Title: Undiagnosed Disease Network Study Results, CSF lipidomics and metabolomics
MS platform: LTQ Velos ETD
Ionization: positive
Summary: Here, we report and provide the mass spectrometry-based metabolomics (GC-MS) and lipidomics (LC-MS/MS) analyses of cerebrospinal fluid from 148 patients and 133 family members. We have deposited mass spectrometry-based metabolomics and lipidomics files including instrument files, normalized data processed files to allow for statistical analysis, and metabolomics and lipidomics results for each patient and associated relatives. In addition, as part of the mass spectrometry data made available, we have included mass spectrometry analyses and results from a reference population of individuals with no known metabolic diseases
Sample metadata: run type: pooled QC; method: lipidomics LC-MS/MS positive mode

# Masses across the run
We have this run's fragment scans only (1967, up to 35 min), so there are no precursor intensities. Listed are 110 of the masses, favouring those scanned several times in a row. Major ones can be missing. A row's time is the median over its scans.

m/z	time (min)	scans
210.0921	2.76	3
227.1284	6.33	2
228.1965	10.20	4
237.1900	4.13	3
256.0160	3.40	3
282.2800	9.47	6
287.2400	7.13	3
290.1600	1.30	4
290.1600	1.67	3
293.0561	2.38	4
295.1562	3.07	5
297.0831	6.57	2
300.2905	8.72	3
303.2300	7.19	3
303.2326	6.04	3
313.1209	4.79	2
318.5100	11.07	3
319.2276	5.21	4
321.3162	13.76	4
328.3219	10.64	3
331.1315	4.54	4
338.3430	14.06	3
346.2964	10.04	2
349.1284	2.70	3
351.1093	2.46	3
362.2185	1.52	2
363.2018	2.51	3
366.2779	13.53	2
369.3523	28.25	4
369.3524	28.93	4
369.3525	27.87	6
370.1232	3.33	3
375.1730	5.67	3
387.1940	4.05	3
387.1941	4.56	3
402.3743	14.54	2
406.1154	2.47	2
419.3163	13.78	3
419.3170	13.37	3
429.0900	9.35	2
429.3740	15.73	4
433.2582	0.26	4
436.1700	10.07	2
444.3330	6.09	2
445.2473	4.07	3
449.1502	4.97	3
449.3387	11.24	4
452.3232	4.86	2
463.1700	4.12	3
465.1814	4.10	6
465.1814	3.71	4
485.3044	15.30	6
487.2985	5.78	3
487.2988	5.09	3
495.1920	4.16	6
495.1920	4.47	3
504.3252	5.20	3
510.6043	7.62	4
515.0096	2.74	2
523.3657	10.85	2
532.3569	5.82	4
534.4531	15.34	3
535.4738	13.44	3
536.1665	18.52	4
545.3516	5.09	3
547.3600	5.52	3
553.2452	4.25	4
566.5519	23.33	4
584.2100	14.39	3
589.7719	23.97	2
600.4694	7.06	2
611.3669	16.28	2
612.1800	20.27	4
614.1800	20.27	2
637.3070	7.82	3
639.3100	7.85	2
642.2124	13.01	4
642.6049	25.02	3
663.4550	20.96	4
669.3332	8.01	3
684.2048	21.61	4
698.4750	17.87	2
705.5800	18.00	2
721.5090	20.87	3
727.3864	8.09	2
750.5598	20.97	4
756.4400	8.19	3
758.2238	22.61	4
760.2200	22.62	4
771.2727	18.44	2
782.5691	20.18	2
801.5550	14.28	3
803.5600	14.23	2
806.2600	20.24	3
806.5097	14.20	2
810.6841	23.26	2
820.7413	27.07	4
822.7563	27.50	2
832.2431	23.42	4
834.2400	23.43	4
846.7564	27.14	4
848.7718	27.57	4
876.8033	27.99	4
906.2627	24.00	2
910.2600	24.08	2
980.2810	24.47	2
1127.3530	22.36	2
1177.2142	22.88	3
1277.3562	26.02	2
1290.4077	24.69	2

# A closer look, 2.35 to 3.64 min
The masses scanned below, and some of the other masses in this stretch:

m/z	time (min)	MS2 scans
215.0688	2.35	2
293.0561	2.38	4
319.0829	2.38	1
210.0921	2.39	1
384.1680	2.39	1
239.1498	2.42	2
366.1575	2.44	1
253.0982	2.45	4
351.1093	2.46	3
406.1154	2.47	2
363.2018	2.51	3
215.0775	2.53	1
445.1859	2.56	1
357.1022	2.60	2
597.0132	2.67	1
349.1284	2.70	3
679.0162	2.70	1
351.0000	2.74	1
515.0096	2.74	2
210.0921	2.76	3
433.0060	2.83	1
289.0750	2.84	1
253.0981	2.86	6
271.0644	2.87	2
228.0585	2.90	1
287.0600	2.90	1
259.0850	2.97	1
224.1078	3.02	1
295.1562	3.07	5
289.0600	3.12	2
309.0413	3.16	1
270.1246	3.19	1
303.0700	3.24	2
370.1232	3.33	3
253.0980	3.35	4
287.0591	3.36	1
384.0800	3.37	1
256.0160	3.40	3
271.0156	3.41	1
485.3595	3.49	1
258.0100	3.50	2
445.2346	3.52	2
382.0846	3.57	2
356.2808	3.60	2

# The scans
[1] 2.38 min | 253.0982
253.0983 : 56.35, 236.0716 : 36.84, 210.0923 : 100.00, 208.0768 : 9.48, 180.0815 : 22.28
C15H13N2O2+; most likely C15H12N2O2 as [M+H]+. No structure assigned. Estimated probability 0.99.
Peak assignments:
253.0983 = C15H13N2O2+ (precursor)
236.0716 = C15H10NO2+ (NH3 lost)
210.0923 = C14H12NO+ (HNCO lost)
208.0768 = C14H10NO+ (CH3NO lost)
180.0815 = C13H10N+ (C2H3NO2 lost)

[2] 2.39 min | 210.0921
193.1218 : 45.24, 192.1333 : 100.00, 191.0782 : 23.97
Tentative composition C14H12NO+. Much of the strong signal is not assigned to this ion.

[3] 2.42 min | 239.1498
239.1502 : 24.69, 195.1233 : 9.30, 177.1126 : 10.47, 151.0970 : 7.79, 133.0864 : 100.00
pentaethylene glycol, OCCOCCOCCOCCOCCO; C10H22O6, [M+H]+. No standard was run. Estimated probability 0.93. Class: Organooxygen compounds.
Candidates for C10H22O6 [M+H]+, with the chance of each:
pentaethylene glycol, OCCOCCOCCOCCOCCO (93%)
other (7%)
Peak assignments:
239.1502 = C10H23O6+ (precursor)
195.1233 = C8H19O5+ (C2H4O lost)
177.1126 = C8H17O4+ (C2H6O2 lost)
151.0970 = C6H15O4+ (C4H8O2 lost)
133.0864 = C6H13O3+

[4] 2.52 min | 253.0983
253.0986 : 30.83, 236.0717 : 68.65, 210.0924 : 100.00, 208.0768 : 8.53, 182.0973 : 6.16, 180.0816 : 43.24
C15H13N2O2+; most likely C15H12N2O2 as [M+H]+. No structure assigned. Estimated probability 1.00. Class: Benzazepines.
Peak assignments:
253.0986 = C15H13N2O2+ (precursor)
236.0717 = C15H10NO2+ (NH3 lost)
210.0924 = C14H12NO+ (HNCO lost)
208.0768 = C14H10NO+ (CH3NO lost)
182.0973 = C13H12N+ (C2HNO2 lost)
180.0816 = C13H10N+ (C2H3NO2 lost)

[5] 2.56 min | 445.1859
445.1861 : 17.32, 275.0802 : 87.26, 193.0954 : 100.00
Tentative composition C23H26N4NaO4+. Estimated probability 0.62.
Peak assignments:
445.1861 = C23H26N4NaO4+ (precursor)
275.0802 = C15H12N2NaO2+
193.0954 = C8H14N2NaO2+

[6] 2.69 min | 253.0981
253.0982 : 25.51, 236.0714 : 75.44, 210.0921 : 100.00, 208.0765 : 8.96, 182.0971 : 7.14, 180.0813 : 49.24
C15H13N2O2+; most likely C15H12N2O2 as [M+H]+. No structure assigned. Estimated probability 1.00. Class: Benzazepines.
Peak assignments:
253.0982 = C15H13N2O2+ (precursor)
236.0714 = C15H10NO2+ (NH3 lost)
210.0921 = C14H12NO+ (HNCO lost)
208.0765 = C14H10NO+ (CH3NO lost)
182.0971 = C13H12N+ (C2HNO2 lost)
180.0813 = C13H10N+ (C2H3NO2 lost)

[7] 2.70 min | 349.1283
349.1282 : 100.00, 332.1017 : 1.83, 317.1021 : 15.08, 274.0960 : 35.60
Neutral losses: CH4O to 317.1021, C2H5NO2 to 274.0960. Candidate ion formulas, none certain: C17H18N4NaO3+ 0.34; C14H22KN4O4+ 0.08.

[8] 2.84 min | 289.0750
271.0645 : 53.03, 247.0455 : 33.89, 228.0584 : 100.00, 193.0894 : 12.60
C15H14ClN2O2+; most likely C15H13ClN2O2 as [M+H]+. No structure assigned. Estimated probability 0.94. Class: Benzazepines.
Candidates for C15H13ClN2O2 [M+H]+, with the chance of each:
NC(=O)N1c2ccccc2C(O)C(Cl)c2ccccc21 (13%)
other (87%)
Peak assignments:
271.0645 = C15H12ClN2O+ (H2O lost)
228.0584 = C14H11ClN+ (CH3NO2 lost)
193.0894 = C14H11N+•

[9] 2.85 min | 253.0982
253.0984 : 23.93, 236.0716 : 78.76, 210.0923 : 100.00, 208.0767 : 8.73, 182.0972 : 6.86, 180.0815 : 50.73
C15H13N2O2+; most likely C15H12N2O2 as [M+H]+. No structure assigned. Estimated probability 1.00. Class: Benzazepines.
Peak assignments:
253.0984 = C15H13N2O2+ (precursor)
236.0716 = C15H10NO2+ (NH3 lost)
210.0923 = C14H12NO+ (HNCO lost)
208.0767 = C14H10NO+ (CH3NO lost)
182.0972 = C13H12N+ (C2HNO2 lost)
180.0815 = C13H10N+ (C2H3NO2 lost)

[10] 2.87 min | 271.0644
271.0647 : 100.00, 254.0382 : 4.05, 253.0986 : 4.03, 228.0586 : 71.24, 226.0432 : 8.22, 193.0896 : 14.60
Comes out with scan 8, and together they fit one molecule, C15H13ClN2O2, as [M+H]+ there and [M+H-H2O]+ here. Without that clue: Tentatively 2-chlorobenzo[b][1]benzazepine-11-carboxamide, NC(=O)N1c2ccccc2C=Cc2ccc(Cl)cc21 (C15H11ClN2O, [M+H]+). Estimated probability 0.56.
Candidates for C15H11ClN2O [M+H]+, with the chance of each:
2-chlorobenzo[b][1]benzazepine-11-carboxamide, NC(=O)N1c2ccccc2C=Cc2ccc(Cl)cc21 (56%)
3-chlorobenzo[b][1]benzazepine-11-carboxamide, NC(=O)N1c2ccccc2C=Cc2cc(Cl)ccc21 (19%)
4-chlorobenzo[b][1]benzazepine-11-carboxamide, NC(=O)N1c2ccccc2C=Cc2c(Cl)cccc21 (4%)
other (21%)
Peak assignments:
271.0647 = C15H12ClN2O+ (precursor)
254.0382 = C15H9ClNO+ (NH3 lost)
228.0586 = C14H11ClN+ (HNCO lost)
226.0432 = C14H9ClN+ (CH3NO lost)
193.0896 = C14H11N+•

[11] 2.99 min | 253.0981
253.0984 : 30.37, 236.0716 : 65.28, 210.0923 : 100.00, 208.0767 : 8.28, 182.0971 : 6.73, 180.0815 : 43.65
Composition C15H13N2O2+; not identified further. Estimated probability 1.00. Class: Benzazepines.
Peak assignments:
253.0984 = C15H13N2O2+ (precursor)
236.0716 = C15H10NO2+ (NH3 lost)
210.0923 = C14H12NO+ (HNCO lost)
208.0767 = C14H10NO+ (CH3NO lost)
182.0971 = C13H12N+ (C2HNO2 lost)
180.0815 = C13H10N+ (C2H3NO2 lost)

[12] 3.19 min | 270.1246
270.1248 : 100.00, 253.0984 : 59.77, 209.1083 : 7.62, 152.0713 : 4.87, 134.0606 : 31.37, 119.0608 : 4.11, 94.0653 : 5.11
C15H16N3O2+; most likely C15H15N3O2 as [M+H]+. No structure assigned. Estimated probability 0.93. Class: Benzene and substituted derivatives.
Peak assignments:
270.1248 = C15H16N3O2+ (precursor)
253.0984 = C15H13N2O2+ (NH3 lost)
209.1083 = C14H13N2+ (CH3NO2 lost)
152.0713 = C8H10NO2+
134.0606 = C8H8NO+
119.0608 = C7H7N2+
94.0653 = C6H8N+

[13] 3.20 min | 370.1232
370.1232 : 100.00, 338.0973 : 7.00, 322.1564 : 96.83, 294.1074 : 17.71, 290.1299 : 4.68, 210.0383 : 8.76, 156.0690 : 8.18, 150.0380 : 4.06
Formula C19H19N3O3S ([M+H]+), rings plus double bonds: 12. No structure assigned.
Peak assignments:
370.1232 = C19H20N3O3S+ (precursor)
338.0973 = C18H16N3O2S+ (CH4O lost)
322.1564 = C19H20N3O2+ (OS lost)
294.1074 = C17H16N3S+ (C2H4O3 lost)
290.1299 = C18H16N3O+ (CH4O2S lost)
210.0383 = C13H8NS+
150.0380 = C8H8NS+

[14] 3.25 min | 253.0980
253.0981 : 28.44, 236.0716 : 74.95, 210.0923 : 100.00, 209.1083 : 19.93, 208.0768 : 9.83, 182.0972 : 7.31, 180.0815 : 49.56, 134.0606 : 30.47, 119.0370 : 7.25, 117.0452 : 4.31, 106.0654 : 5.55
Composition C15H13N2O2+; not identified further. Estimated probability 1.00. Class: Benzazepines.
Peak assignments:
253.0981 = C15H13N2O2+ (precursor)
236.0716 = C15H10NO2+ (NH3 lost)
210.0923 = C14H12NO+ (HNCO lost)
209.1083 = C14H13N2+ (CO2 lost)
208.0768 = C14H10NO+ (CH3NO lost)
182.0972 = C13H12N+ (C2HNO2 lost)
180.0815 = C13H10N+ (C2H3NO2 lost)
134.0606 = C8H8NO+
117.0452 = C7H5N2+
106.0654 = C7H8N+

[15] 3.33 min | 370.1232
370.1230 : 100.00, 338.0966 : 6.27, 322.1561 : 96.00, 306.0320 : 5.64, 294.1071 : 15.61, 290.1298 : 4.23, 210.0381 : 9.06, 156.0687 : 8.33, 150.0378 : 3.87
Candidate ion formulas, none certain: C19H20N3O3S+ 0.81. Top candidate: [M+H]+ of C19H19N3O3S. Assuming C19H20N3O3S+: assigned product ions: 338.0966 C18H16N3O2S+, 322.1561 C19H20N3O2+, 294.1071 C17H16N3S+, 290.1298 C18H16N3O+, 210.0381 C13H8NS+, 150.0378 C8H8NS+.

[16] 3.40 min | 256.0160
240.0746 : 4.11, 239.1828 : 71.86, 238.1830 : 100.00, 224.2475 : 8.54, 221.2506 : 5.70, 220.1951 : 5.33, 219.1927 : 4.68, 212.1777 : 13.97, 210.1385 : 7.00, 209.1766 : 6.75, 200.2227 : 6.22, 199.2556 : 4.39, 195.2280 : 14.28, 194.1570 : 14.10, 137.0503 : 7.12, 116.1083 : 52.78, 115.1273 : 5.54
Tentative composition C9H8Cl2N5+. This scan alone may not settle the call.

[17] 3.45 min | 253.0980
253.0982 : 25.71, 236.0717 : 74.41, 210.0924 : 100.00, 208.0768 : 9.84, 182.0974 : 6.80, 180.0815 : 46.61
C15H13N2O2+; most likely C15H12N2O2 as [M+H]+. No structure assigned. Estimated probability 1.00. Class: Benzazepines.
Peak assignments:
253.0982 = C15H13N2O2+ (precursor)
236.0717 = C15H10NO2+ (NH3 lost)
210.0924 = C14H12NO+ (HNCO lost)
208.0768 = C14H10NO+ (CH3NO lost)
182.0974 = C13H12N+ (C2HNO2 lost)
180.0815 = C13H10N+ (C2H3NO2 lost)

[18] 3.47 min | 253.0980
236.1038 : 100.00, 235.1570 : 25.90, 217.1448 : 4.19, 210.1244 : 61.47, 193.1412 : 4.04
Composition C15H13N2O2+; not identified further. This scan alone may not settle the call. Much of the strong signal is not assigned to this ion.

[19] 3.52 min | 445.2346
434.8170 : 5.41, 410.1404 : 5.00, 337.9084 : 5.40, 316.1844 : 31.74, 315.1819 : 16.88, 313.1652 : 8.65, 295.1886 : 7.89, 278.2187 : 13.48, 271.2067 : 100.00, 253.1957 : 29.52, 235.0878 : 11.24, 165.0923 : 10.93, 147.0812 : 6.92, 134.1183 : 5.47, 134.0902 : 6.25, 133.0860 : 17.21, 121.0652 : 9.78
Candidate ion formulas, none certain: C24H33N2O6+ 0.64. Top candidate: [M+H]+ of C24H32N2O6. Assuming C24H33N2O6+: fragments: 315.1819 C16H27O6+, 313.1652 C16H25O6+, 295.1886 C12H27N2O6+, 271.2067 C19H27O+, 253.1957 C19H25+, 235.0878 C15H11N2O+, 165.0923 C10H13O2+, 147.0812 C10H11O+, 134.1183 C6H16NO2+, 121.0652 C8H9O+.

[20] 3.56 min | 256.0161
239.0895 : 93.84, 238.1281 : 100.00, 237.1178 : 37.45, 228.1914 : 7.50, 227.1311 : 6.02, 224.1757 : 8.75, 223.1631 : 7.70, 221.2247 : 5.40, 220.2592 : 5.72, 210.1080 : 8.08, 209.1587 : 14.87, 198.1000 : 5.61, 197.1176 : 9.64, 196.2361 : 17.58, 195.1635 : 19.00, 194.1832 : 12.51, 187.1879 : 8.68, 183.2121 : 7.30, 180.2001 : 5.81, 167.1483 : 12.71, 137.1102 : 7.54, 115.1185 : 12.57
Tentative composition C9H8Cl2N5+.

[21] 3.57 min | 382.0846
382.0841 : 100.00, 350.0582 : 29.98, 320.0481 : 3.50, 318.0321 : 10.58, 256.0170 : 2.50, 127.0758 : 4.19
Neutral losses: CH4O to 350.0582. Candidate ion formulas, none certain: C20H17NO5P+ 0.69. Top candidate: [M+H]+ of C20H16NO5P. Assuming C20H17NO5P+: assigned ions: 350.0582 C19H13NO4P+, 320.0481 C18H11NO3P+, 256.0170 C13H7NO3P+.

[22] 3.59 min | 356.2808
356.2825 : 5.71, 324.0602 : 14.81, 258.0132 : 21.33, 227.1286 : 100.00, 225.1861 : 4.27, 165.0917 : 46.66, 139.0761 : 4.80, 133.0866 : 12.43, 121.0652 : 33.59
Tentatively CC(C)(C)CC(C)(C)c1ccc(OCCOCCOCCO)cc1 or a related isomer (C20H34O4, [M+NH4]+). Estimated probability 0.52.
Candidates for C20H34O4 [M+NH4]+, with the chance of each:
CC(C)(C)CC(C)(C)c1ccc(OCCOCCOCCO)cc1 (37%)
CCCCCC(C)(C)c1ccc(OCCOCCOCCO)cc1 (6%)
other (57%)
Peak assignments:
356.2825 = C20H38NO4+ (precursor)
227.1286 = C12H19O4+
225.1861 = C14H25O2+
165.0917 = C10H13O2+
139.0761 = C8H11O2+
121.0652 = C8H9O+

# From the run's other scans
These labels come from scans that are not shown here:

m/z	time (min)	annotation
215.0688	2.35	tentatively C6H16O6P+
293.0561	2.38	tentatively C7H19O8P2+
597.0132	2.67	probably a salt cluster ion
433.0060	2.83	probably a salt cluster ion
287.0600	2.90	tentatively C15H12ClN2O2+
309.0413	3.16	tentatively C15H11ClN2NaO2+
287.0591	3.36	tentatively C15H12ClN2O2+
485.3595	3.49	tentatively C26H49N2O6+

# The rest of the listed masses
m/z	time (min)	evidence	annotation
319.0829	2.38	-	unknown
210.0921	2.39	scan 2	tentatively C14H12NO+ (the spectrum may be mixed)
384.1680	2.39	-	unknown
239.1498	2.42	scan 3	pentaethylene glycol, C10H22O6 [M+H]+, usually a lab contaminant
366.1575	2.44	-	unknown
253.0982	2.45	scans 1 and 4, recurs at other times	probably C15H12N2O2 [M+H]+ (perhaps background, or a peak's tail)
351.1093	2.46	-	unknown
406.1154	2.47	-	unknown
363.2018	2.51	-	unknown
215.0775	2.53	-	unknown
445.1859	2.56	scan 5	tentatively C23H26N4NaO4+
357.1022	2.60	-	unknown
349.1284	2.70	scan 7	unknown
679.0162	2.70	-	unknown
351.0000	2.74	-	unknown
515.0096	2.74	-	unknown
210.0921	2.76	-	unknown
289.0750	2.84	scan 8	probably C15H13ClN2O2 [M+H]+
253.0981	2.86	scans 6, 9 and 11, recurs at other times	probably C15H12N2O2 [M+H]+ (perhaps background, or a peak's tail)
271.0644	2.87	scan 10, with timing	tentatively 2-chlorobenzo[b][1]benzazepine-11-carboxamide, C15H11ClN2O [M+H]+, though it may just be [M+H-H2O]+ of the molecule that gives 289.0750 (C15H13ClN2O2)
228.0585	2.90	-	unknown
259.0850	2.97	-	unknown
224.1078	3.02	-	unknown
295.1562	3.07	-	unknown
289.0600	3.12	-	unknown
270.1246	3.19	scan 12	probably C15H15N3O2 [M+H]+
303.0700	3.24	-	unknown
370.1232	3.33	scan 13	probably C19H19N3O3S [M+H]+
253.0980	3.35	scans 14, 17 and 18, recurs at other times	probably C15H12N2O2 [M+H]+ (perhaps background, or a peak's tail)
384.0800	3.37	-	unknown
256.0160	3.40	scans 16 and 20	tentatively C9H8Cl2N5+
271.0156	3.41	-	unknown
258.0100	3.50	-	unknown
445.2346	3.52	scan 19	unknown
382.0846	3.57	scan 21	unknown
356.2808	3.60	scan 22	tentatively CC(C)(C)CC(C)(C)c1ccc(OCCOCCOCCO)cc1 or an isomer, C20H34O4 [M+NH4]+, usually a lab contaminant